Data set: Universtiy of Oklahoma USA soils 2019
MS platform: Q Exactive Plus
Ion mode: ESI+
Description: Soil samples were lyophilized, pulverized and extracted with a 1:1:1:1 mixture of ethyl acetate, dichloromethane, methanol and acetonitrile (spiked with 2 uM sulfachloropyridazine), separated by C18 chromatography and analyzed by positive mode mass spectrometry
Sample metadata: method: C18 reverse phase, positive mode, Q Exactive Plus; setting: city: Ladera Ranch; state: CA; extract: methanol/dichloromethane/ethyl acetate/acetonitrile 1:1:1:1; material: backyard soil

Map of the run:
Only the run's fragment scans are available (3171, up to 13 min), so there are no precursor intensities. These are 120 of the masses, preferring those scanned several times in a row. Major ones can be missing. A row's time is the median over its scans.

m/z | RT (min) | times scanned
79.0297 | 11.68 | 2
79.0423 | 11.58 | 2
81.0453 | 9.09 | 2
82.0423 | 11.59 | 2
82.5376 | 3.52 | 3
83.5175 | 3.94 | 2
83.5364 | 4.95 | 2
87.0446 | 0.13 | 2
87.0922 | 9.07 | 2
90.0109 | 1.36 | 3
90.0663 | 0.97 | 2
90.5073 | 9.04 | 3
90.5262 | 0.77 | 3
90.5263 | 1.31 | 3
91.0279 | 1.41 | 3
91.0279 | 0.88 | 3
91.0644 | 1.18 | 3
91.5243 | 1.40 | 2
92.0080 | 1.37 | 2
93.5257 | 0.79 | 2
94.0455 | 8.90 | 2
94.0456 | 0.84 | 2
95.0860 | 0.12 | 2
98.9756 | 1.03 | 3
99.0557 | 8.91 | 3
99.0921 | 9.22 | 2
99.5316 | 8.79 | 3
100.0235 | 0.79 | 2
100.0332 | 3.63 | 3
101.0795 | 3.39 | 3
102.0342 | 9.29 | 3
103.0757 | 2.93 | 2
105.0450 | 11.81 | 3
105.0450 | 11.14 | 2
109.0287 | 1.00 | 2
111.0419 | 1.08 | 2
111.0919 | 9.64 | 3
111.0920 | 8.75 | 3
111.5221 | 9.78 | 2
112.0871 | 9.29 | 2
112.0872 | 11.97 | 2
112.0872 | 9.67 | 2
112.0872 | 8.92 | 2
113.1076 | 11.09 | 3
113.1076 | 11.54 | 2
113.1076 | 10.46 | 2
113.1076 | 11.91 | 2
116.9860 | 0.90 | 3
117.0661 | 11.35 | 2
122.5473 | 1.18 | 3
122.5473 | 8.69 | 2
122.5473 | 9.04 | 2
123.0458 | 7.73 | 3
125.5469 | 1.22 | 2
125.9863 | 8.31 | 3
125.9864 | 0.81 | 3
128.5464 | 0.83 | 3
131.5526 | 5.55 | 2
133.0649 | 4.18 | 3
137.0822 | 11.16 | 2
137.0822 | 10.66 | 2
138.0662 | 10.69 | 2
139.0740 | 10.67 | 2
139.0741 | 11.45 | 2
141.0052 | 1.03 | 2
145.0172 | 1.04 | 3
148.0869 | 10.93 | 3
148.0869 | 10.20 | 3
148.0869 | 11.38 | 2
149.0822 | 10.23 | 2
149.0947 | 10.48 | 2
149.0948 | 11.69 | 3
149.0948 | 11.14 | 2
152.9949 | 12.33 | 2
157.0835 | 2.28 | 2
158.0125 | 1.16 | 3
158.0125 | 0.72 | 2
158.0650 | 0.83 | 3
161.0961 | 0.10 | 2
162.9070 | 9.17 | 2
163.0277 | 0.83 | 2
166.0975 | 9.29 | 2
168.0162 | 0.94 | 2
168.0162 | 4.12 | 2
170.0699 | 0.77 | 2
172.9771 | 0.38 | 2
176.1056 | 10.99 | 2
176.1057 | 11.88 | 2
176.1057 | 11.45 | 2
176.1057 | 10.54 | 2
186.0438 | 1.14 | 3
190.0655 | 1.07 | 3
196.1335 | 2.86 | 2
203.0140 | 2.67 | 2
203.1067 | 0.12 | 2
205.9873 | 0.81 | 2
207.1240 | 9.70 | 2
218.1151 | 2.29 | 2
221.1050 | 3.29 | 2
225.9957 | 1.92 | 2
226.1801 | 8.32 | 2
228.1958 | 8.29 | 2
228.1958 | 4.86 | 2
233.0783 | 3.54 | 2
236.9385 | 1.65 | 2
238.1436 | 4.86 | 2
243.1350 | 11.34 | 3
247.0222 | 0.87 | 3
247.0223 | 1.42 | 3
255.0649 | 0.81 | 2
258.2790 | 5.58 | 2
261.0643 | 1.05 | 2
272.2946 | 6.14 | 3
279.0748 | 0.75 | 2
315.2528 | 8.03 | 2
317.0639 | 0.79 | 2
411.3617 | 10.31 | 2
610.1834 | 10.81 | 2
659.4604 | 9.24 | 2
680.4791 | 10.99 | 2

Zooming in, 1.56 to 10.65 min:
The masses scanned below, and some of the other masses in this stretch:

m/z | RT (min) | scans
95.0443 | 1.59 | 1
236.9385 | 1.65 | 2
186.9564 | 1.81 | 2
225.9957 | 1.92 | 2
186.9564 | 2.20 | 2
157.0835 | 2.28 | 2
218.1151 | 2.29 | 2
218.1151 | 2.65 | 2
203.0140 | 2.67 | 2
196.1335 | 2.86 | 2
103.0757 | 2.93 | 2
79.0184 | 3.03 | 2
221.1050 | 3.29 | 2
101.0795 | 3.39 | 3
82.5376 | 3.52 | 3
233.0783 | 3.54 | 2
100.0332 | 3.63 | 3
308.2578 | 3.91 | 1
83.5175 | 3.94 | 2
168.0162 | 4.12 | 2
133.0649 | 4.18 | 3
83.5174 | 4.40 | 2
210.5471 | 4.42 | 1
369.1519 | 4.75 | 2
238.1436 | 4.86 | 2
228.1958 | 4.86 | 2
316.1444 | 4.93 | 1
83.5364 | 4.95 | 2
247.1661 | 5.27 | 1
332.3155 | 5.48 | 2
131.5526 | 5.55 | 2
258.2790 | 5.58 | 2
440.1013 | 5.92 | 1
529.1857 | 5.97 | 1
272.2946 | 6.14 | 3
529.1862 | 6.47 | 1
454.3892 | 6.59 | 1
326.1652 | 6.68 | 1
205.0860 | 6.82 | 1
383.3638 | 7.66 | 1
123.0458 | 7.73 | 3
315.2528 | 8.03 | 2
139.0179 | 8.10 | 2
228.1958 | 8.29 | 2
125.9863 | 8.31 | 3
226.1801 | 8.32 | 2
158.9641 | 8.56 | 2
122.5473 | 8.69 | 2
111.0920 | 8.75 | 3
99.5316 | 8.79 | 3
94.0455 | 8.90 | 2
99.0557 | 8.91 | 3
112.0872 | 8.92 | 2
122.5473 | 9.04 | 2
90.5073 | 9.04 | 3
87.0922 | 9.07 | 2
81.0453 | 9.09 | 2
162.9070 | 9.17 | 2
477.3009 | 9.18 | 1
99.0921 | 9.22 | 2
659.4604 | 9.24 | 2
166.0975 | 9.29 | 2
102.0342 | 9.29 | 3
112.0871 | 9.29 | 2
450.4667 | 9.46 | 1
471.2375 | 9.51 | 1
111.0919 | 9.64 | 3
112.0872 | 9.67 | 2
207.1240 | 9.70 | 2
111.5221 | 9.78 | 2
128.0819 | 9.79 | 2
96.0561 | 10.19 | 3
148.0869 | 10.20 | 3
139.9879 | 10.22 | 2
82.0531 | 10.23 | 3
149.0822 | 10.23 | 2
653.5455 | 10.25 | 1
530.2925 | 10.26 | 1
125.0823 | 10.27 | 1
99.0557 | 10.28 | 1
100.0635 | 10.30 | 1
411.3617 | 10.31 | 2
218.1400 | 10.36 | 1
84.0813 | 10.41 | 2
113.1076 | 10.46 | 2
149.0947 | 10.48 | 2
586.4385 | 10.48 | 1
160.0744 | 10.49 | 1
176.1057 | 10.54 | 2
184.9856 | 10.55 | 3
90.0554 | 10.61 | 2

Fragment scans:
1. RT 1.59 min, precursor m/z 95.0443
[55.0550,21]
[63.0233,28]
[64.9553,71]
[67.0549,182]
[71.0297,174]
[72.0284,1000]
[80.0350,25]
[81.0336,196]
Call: Not annotated.

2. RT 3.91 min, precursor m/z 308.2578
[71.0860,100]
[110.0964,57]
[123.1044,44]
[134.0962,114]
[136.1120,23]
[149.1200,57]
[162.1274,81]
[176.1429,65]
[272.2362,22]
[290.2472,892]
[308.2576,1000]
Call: Likely formula C19H33NO2 ([M+H]+, ion C19H34NO2+). Estimated probability 0.92.
Peak assignments:
308.2576 precursor
290.2472 C19H32NO+
176.1429 C12H18N+
162.1274 C11H16N+
134.0962 C9H12N+
110.0964 C7H12N+
71.0860 C5H11+
Chance of each structure for C19H33NO2 [M+H]+:
Pumiliotoxin A, CCC(O)C(C)=CCC(C)C=C1CN2CCCC2C(C)(O)C1: 0.43
CCCC(C)C(=O)CC(C)C=C1CN2CCCC2C(C)(O)C1: 0.26
none of these: 0.31

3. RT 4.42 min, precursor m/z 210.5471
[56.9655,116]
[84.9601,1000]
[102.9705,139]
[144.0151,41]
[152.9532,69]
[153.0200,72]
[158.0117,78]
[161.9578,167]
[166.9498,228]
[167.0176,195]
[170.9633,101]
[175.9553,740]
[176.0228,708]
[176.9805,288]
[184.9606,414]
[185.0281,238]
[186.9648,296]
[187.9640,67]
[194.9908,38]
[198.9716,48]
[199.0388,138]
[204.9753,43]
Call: Reads as inorganic or metal-containing ion. Estimated probability 0.65.

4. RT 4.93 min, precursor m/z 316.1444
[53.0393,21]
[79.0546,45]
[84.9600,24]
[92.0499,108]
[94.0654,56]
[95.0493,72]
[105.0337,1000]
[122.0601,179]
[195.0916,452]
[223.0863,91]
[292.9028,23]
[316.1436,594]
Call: Likely formula C20H17N3O ([M+H]+, ion C20H18N3O+). Estimated probability 1.00. Likely class: Benzene and substituted derivatives.
Peak assignments:
316.1436 precursor
223.0863 C14H11N2O+
195.0916 C13H11N2+
122.0601 C7H8NO+
105.0337 C7H5O+
95.0493 C6H7O+
94.0654 C6H8N+
92.0499 C6H6N+
79.0546 C6H7+
Chance of each structure for C20H17N3O [M+H]+:
N-(N,N'-diphenylcarbamimidoyl)benzamide, O=C(NC(=Nc1ccccc1)Nc1ccccc1)c1ccccc1: 0.48
none of these: 0.52

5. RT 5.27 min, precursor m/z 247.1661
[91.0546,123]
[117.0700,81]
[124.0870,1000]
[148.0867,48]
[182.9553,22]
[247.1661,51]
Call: The ion at 124.0870 would be the monomer if this is a proton-bound dimer. Low-mass fragments fit 124.0870 C6H10N3+. Formula candidates: C12H19N6+, score 0.34. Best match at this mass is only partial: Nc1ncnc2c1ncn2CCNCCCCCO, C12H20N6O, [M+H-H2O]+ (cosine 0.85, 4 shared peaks).

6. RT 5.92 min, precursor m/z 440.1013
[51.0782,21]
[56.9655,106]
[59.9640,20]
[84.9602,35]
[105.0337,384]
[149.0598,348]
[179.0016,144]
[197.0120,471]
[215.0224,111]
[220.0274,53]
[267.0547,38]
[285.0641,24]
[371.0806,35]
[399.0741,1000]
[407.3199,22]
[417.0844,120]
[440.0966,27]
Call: Level 4: C19H22NO9S+.
Peak assignments:
440.0966 precursor
399.0741 C17H19O9S+
220.0274 C7H10NO5S+
215.0224 C5H11O7S+
197.0120 C5H9O6S+
179.0016 C5H7O5S+
149.0598 C9H9O2+
105.0337 C7H5O+

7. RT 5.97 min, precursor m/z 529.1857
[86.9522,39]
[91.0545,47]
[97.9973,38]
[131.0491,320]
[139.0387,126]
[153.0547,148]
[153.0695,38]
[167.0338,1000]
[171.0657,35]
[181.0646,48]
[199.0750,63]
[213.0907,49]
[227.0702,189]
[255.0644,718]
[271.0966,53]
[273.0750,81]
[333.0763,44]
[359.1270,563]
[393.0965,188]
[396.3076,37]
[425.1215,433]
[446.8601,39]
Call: Likely formula C31H28O8 ([M+H]+, ion C31H29O8+). Estimated probability 0.95.
Peak assignments:
393.0965 C22H17O7+
359.1270 C23H19O4+
333.0763 C20H13O5+
273.0750 C15H13O5+
271.0966 C16H15O4+
227.0702 C14H11O3+
213.0907 C14H13O2+
199.0750 C13H11O2+
181.0646 C13H9O+
167.0338 C8H7O4+
153.0547 C8H9O3+
139.0387 C7H7O3+
131.0491 C9H7O+
91.0545 C7H7+

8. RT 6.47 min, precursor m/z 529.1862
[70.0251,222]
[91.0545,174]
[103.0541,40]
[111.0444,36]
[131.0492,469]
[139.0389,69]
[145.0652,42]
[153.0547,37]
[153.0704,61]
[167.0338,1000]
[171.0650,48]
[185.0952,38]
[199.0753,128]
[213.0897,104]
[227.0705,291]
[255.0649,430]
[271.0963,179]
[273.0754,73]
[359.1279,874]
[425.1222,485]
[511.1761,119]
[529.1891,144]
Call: Likely formula C31H28O8 ([M+H]+, ion C31H29O8+). Estimated probability 0.94.
Peak assignments:
529.1891 precursor
511.1761 C31H27O7+
425.1222 C23H21O8+
359.1279 C23H19O4+
273.0754 C15H13O5+
271.0963 C16H15O4+
255.0649 C15H11O4+
227.0705 C14H11O3+
199.0753 C13H11O2+
171.0650 C8H11O4+
167.0338 C8H7O4+
153.0704 C12H9+
145.0652 C10H9O+
139.0389 C7H7O3+
131.0492 C9H7O+
103.0541 C8H7+
91.0545 C7H7+

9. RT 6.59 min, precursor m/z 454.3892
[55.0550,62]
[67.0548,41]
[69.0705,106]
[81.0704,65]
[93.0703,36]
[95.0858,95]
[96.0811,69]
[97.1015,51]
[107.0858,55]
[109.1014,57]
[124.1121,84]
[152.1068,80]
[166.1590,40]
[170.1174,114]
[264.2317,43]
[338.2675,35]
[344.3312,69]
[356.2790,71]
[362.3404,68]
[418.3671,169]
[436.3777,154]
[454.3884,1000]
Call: Ion formula C27H52NO4+; adduct and structure open. Estimated probability 0.99.
Peak assignments:
454.3884 precursor
436.3777 C27H50NO3+
418.3671 C27H48NO2+
356.2790 C20H38NO4+
344.3312 C24H42N+
264.2317 C17H30NO+
170.1174 C9H16NO2+
166.1590 C11H20N+
152.1068 C9H14NO+
124.1121 C8H14N+
109.1014 C8H13+
107.0858 C8H11+
97.1015 C7H13+
96.0811 C6H10N+
95.0858 C7H11+
93.0703 C7H9+
81.0704 C6H9+
69.0705 C5H9+
67.0548 C5H7+
55.0550 C4H7+

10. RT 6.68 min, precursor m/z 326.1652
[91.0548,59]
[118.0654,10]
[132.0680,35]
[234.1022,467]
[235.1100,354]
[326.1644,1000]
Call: Tentative composition C22H20N3+. Estimated probability 0.78.
Peak assignments:
326.1644 precursor
235.1100 C15H13N3+•
234.1022 C15H12N3+
91.0548 C7H7+

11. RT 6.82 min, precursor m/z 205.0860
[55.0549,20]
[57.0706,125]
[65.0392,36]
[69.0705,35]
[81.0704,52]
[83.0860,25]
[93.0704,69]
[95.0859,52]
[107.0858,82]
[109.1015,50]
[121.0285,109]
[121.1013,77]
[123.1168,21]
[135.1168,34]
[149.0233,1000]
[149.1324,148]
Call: Ion formula C12H13O3+; adduct and structure open. Estimated probability 1.00.
Peak assignments:
149.0233 C8H5O3+
121.1013 C9H13+
121.0285 C7H5O2+
107.0858 C8H11+
93.0704 C7H9+
81.0704 C6H9+
57.0706 C4H9+

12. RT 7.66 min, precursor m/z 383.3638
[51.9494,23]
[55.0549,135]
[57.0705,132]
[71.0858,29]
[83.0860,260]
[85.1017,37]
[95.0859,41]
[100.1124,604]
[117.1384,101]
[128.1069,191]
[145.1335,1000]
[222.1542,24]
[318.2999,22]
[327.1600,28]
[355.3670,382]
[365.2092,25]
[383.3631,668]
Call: Likely formula C23H46N2O2 ([M+H]+, ion C23H47N2O2+). Estimated probability 0.93.
Peak assignments:
383.3631 precursor
145.1335 C7H17N2O+
128.1069 C7H14NO+
117.1384 C6H17N2+
100.1124 C6H14N+
95.0859 C7H11+
83.0860 C6H11+
57.0705 C4H9+
55.0549 C4H7+

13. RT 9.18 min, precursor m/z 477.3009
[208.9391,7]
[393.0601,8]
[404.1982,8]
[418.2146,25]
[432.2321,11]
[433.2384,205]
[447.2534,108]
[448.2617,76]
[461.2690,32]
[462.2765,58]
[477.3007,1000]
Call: Likely formula C32H36N4 ([M+H]+, ion C32H37N4+). Estimated probability 0.92.
Peak assignments:
477.3007 precursor
462.2765 C31H34N4+•
461.2690 C31H33N4+
448.2617 C30H32N4+•
447.2534 C30H31N4+
433.2384 C29H29N4+
Chance of each structure for C32H36N4 [M+H]+:
CCC1=C(C)c2cc3[nH]c(cc4[nH]c(cc5nc6c(c1n2)CCC6=C5C)c(CC)c4C)c(CC)c3C: 0.12
2,7,12,18-tetraethyl-3,8,13,17-tetramethylporphyrin, CCC1=C(C)C2=NC1=CC1=NC(=CC3=NC(=CC4=NC(=C2)C(C)=C4CC)C(CC)=C3C)C(CC)=C1C: 0.10
2,7,12,17-tetraethyl-3,8,13,18-tetramethylporphyrin, CCC1=C(C)C2=CC3=NC(=CC4=NC(=CC5=NC(=CC1=N2)C(C)=C5CC)C(C)=C4CC)C(C)=C3CC: 0.04
CCC1=C(C)c2cc3nc(cc4[nH]c(c(CC)c4C)c4c5[nH]c(cc1n2)c(C)c5CCC4)C(C)=C3C: 0.03
none of these: 0.71

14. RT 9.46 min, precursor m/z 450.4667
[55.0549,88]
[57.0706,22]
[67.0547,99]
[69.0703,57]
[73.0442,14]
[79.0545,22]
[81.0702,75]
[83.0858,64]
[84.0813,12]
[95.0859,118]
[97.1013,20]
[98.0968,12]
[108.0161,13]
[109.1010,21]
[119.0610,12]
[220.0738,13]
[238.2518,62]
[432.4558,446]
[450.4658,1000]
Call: Ion formula C30H60NO+; adduct and structure open. Estimated probability 0.98.
Peak assignments:
450.4658 precursor
432.4558 C30H58N+
109.1010 C8H13+
97.1013 C7H13+
95.0859 C7H11+
83.0858 C6H11+
81.0702 C6H9+
79.0545 C6H7+
69.0703 C5H9+
67.0547 C5H7+
57.0706 C4H9+
55.0549 C4H7+

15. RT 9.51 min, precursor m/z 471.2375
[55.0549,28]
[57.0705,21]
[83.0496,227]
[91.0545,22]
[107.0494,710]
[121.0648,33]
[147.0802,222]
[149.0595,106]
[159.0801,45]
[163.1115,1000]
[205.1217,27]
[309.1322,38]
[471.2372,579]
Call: Ion formula C27H35O7+; adduct and structure open. Estimated probability 0.97.
Peak assignments:
471.2372 precursor
163.1115 C11H15O+
159.0801 C11H11O+
149.0595 C9H9O2+
147.0802 C10H11O+
107.0494 C7H7O+
83.0496 C5H7O+

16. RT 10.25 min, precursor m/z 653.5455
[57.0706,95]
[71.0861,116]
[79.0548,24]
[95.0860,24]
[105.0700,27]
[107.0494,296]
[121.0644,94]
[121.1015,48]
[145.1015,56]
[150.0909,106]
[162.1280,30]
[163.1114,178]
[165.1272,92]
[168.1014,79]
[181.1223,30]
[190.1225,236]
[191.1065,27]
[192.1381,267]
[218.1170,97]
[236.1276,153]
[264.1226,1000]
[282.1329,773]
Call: Low-mass fragments fit 145.1015 C11H13+, 107.0494 C7H7O+, 71.0861 C5H11+, 57.0706 C4H9+. Formula candidates: C38H73N2O6+, score 0.36.

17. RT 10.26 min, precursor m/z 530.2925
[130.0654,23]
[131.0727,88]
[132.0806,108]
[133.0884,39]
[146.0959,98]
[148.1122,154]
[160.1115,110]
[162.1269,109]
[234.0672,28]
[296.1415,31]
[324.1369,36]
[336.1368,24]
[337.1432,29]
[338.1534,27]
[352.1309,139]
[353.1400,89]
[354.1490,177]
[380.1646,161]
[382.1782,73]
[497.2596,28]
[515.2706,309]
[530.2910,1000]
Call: Low-mass fragments fit 148.1122 C10H14N+, 132.0806 C9H10N+, 130.0654 C9H8N+.

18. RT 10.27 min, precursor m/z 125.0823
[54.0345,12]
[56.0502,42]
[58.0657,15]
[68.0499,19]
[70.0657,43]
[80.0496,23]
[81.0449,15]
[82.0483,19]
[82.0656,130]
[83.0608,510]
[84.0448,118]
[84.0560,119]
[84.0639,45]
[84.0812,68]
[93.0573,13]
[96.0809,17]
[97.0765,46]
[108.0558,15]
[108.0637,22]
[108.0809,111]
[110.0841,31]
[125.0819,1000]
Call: Low-mass fragments fit 108.0809 C7H10N+, 97.0765 C5H9N2+, 84.0812 C5H10N+, 84.0560 C3H6N3+, 84.0448 C4H6NO+, 83.0608 C4H7N2+, 82.0656 C5H8N+, 70.0657 C4H8N+, 56.0502 C3H6N+. Possible markers: 84.0448 (glutamate or glutamine fragment). Formula candidates: C5H9N4+, score 0.44.

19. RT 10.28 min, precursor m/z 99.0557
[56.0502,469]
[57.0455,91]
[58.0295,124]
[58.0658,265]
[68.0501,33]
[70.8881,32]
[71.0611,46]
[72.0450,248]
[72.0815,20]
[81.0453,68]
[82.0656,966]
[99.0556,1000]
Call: Likely formula C4H6N2O ([M+H]+, ion C4H7N2O+).

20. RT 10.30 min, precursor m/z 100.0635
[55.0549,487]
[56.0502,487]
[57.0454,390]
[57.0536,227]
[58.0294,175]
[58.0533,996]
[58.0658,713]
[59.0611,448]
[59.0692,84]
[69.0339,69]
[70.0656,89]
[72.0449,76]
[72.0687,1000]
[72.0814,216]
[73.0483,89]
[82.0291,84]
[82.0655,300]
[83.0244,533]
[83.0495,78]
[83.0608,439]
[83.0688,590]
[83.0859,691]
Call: Mass differences fit CO to 72.0687, C2H2O to 58.0533. Low-mass fragments fit 83.0608 C4H7N2+, 72.0449 C3H6NO+, 70.0656 C4H8N+, 69.0339 C4H5O+, 59.0611 C2H7N2+, 58.0658 C3H8N+, 58.0294 C2H4NO+, 57.0454 C2H5N2+, 56.0502 C3H6N+, 55.0549 C4H7+.

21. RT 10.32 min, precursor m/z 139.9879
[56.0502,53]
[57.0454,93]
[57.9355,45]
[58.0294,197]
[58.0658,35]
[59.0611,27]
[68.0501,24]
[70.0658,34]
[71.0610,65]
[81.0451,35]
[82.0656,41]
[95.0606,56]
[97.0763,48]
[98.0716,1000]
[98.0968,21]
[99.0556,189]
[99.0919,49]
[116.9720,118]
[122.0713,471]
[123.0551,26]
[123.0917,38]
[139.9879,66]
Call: No confident match or formula.

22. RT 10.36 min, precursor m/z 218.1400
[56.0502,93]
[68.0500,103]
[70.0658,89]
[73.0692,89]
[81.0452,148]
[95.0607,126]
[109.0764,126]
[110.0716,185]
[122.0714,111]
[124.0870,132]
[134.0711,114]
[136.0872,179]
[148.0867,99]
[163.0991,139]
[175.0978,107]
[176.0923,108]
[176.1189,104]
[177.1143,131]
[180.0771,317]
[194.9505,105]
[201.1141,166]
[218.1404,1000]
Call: Tentative composition C11H16N5+. Estimated probability 0.58.
Peak assignments:
218.1404 precursor
201.1141 C11H13N4+
176.1189 C10H14N3+
175.0978 C9H11N4+
163.0991 C8H11N4+
148.0867 C8H10N3+
136.0872 C7H10N3+
134.0711 C7H8N3+
124.0870 C6H10N3+
122.0714 C6H8N3+
110.0716 C5H8N3+
109.0764 C6H9N2+
95.0607 C5H7N2+
81.0452 C4H5N2+
70.0658 C4H8N+
68.0500 C4H6N+
56.0502 C3H6N+

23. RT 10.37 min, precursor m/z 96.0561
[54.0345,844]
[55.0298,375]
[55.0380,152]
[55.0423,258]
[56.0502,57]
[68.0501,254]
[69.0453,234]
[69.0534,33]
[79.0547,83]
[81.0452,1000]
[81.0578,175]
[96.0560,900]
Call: Tentative composition C4H6N3+. Estimated probability 0.70.
Peak assignments:
96.0560 precursor
69.0453 C3H5N2+
56.0502 C3H6N+
55.0298 C2H3N2+
54.0345 C3H4N+
Chance of each structure for C4H5N3 [M+H]+:
2-aminopyrimidine, Nc1ncccn1: 0.14
none of these: 0.86

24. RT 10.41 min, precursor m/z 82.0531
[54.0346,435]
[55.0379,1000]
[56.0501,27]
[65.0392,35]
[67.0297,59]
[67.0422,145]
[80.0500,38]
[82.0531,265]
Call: Low-mass fragments fit 67.0297 C3H3N2+, 54.0346 C3H4N+.

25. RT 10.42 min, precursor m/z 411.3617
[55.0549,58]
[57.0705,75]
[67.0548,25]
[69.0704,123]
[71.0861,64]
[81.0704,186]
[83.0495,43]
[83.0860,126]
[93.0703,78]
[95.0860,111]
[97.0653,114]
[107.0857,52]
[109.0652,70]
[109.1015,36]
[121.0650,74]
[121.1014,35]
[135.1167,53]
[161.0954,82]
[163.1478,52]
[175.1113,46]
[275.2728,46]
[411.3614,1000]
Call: Ion formula C29H47O+; adduct and structure open. A better scan would help confirm this. Estimated probability 0.92.
Peak assignments:
411.3614 precursor
275.2728 C20H35+
175.1113 C12H15O+
163.1478 C12H19+
135.1167 C10H15+
121.1014 C9H13+
121.0650 C8H9O+
109.1015 C8H13+
109.0652 C7H9O+
107.0857 C8H11+
97.0653 C6H9O+
95.0860 C7H11+
93.0703 C7H9+
83.0860 C6H11+
83.0495 C5H7O+
81.0704 C6H9+
71.0861 C5H11+
69.0704 C5H9+
67.0548 C5H7+
57.0705 C4H9+
55.0549 C4H7+
Chance of each structure for C29H46O [M+H]+:
CCC(CCC(C)C1CCC2C3CC=C4CC(=O)C=CC4(C)C3CCC12C)C(C)C: 0.12
Stigmasta-3,5-dien-7-one, CCC(CCC(C)C1CCC2C3C(=O)C=C4C=CCCC4(C)C3CCC12C)C(C)C: 0.09
none of these: 0.79

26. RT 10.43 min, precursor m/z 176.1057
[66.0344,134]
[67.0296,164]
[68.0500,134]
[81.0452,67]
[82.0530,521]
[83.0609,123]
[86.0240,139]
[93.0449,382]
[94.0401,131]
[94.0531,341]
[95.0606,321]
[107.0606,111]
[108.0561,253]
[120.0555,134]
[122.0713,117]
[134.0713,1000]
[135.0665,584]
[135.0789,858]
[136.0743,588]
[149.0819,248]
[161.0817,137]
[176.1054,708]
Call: Low-mass fragments fit 134.0713 C7H8N3+, 122.0713 C6H8N3+, 120.0555 C6H6N3+, 107.0606 C6H7N2+, 68.0500 C4H6N+, 66.0344 C4H4N+.

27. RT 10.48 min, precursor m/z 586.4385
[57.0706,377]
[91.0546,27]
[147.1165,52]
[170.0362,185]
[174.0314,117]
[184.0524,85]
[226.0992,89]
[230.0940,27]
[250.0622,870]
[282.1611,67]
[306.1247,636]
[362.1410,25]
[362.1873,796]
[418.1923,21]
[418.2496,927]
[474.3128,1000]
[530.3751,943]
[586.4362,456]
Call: Likely formula C36H60NO3P ([M+H]+, ion C36H61NO3P+). Estimated probability 0.80. Likely class: Benzene and substituted derivatives.
Peak assignments:
586.4362 precursor
530.3751 C32H53NO3P+
474.3128 C28H45NO3P+
418.2496 C24H37NO3P+
362.1873 C20H29NO3P+
306.1247 C16H21NO3P+
250.0622 C12H13NO3P+
174.0314 C6H9NO3P+
147.1165 C11H15+
57.0706 C4H9+
Chance of each structure for C36H60NO3P [M+H]+:
CCCCN(CCCC)P(=O)(Oc1ccc(C(C)(C)C)cc1C(C)(C)C)Oc1ccc(C(C)(C)C)cc1C(C)(C)C (in silico): 0.11
CC(C)(C)c1cc(C(C)(C)C)c(OP(N)(=O)Oc2c(C(C)(C)C)cc(C(C)(C)C)cc2C(C)(C)C)c(C(C)(C)C)c1 (in silico): 0.03
none of these: 0.86

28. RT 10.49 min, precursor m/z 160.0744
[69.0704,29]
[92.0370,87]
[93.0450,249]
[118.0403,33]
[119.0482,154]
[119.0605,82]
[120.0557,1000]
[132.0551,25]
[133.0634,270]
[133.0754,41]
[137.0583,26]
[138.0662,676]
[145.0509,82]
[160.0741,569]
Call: Mass differences fit HCN to 133.0634. Low-mass fragments fit 120.0557 C6H6N3+, 119.0605 C7H7N2+, 93.0450 C5H5N2+.

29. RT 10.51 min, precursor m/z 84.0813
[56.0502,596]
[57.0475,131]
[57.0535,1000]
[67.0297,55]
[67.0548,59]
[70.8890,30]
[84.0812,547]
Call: Likely formula C5H9N ([M+H]+, ion C5H10N+).

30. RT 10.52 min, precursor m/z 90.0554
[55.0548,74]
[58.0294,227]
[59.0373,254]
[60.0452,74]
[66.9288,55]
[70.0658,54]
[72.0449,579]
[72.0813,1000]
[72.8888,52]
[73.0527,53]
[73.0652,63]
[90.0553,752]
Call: Tentative composition C3H8NO2+. Estimated probability 0.80.
Peak assignments:
90.0553 precursor
72.0449 C3H6NO+
60.0452 C2H6NO+
58.0294 C2H4NO+
Chance of each structure for C3H7NO2 [M+H]+:
Lactamide, CC(O)C(N)=O: 0.12
none of these: 0.88

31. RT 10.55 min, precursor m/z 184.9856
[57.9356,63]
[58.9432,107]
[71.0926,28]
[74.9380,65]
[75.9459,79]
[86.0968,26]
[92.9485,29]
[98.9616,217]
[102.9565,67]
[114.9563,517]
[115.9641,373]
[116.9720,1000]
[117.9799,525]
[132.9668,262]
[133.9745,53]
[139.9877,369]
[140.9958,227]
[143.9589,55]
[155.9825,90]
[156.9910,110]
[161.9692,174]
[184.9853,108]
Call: Reads as inorganic or metal-containing ion. Estimated probability 0.80.

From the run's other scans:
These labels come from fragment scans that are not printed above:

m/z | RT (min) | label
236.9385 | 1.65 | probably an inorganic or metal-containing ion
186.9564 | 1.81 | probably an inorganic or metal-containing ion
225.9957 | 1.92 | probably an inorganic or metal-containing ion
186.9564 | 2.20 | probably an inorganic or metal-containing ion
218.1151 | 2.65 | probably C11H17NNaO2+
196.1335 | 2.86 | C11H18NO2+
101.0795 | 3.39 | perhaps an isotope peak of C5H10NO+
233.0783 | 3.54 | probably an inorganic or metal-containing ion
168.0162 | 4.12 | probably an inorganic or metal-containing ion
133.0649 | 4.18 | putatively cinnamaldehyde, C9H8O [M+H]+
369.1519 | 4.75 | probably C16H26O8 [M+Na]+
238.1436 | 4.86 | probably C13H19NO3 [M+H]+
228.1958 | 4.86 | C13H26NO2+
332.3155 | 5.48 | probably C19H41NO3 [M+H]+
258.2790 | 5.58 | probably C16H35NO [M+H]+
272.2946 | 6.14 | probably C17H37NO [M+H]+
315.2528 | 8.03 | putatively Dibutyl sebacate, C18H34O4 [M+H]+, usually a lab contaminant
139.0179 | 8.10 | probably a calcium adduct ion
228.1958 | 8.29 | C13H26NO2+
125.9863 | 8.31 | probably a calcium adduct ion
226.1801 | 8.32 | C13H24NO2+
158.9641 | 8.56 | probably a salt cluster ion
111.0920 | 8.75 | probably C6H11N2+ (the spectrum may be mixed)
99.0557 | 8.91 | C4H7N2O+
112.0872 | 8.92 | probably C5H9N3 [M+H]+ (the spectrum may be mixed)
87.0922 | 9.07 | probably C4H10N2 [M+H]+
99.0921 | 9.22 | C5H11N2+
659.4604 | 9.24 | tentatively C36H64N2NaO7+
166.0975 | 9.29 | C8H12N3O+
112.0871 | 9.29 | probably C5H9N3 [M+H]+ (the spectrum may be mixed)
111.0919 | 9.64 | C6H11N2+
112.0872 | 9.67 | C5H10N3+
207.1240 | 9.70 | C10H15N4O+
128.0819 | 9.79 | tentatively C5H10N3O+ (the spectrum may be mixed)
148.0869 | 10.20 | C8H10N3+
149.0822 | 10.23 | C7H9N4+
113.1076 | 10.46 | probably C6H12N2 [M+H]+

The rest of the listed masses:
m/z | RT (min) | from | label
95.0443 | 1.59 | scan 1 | not assigned
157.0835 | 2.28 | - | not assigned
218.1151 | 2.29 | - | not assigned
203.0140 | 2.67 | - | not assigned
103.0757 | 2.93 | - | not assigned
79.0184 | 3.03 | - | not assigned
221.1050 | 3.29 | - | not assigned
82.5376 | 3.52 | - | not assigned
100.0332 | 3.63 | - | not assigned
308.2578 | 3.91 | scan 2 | probably C19H33NO2 [M+H]+
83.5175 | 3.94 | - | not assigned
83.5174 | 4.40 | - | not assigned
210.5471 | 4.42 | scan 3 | probably an inorganic or metal-containing ion
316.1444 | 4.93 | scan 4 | probably C20H17N3O [M+H]+
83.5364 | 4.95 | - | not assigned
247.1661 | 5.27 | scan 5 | not assigned
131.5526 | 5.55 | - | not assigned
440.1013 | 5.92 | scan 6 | C19H22NO9S+
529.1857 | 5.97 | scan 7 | probably C31H28O8 [M+H]+
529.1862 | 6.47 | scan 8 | probably C31H28O8 [M+H]+
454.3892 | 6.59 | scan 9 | C27H52NO4+
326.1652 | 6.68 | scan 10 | tentatively C22H20N3+
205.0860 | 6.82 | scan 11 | C12H13O3+
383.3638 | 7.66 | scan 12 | probably C23H46N2O2 [M+H]+
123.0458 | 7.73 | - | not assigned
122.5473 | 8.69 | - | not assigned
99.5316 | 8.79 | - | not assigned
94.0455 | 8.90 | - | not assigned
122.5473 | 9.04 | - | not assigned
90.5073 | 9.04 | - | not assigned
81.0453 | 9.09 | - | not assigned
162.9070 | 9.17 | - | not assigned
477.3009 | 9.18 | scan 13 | probably C32H36N4 [M+H]+
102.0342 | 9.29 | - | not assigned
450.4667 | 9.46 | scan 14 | C30H60NO+
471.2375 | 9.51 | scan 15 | C27H35O7+
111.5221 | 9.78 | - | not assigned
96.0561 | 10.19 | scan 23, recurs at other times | tentatively C4H6N3+ (perhaps background, or a peak's tail)
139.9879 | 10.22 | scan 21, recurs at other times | not assigned (perhaps background, or a peak's tail)
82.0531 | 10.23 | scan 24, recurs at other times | not assigned (perhaps background, or a peak's tail)
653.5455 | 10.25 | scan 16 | not assigned
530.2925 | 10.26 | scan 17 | not assigned
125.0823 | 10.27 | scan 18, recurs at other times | not assigned (perhaps background, or a peak's tail)
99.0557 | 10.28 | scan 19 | probably C4H6N2O [M+H]+
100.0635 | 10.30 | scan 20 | not assigned
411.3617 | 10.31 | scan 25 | probably C29H47O+
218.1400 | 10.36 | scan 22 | tentatively C11H16N5+
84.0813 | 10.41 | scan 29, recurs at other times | probably C5H9N [M+H]+ (perhaps background, or a peak's tail)
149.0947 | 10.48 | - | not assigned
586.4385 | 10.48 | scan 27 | probably C36H60NO3P [M+H]+
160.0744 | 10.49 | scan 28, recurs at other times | not assigned (perhaps background, or a peak's tail)
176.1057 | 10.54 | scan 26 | not assigned
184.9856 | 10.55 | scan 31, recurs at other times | probably an inorganic or metal-containing ion (perhaps background, or a peak's tail)
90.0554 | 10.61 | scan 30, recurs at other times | tentatively C3H8NO2+ (perhaps background, or a peak's tail)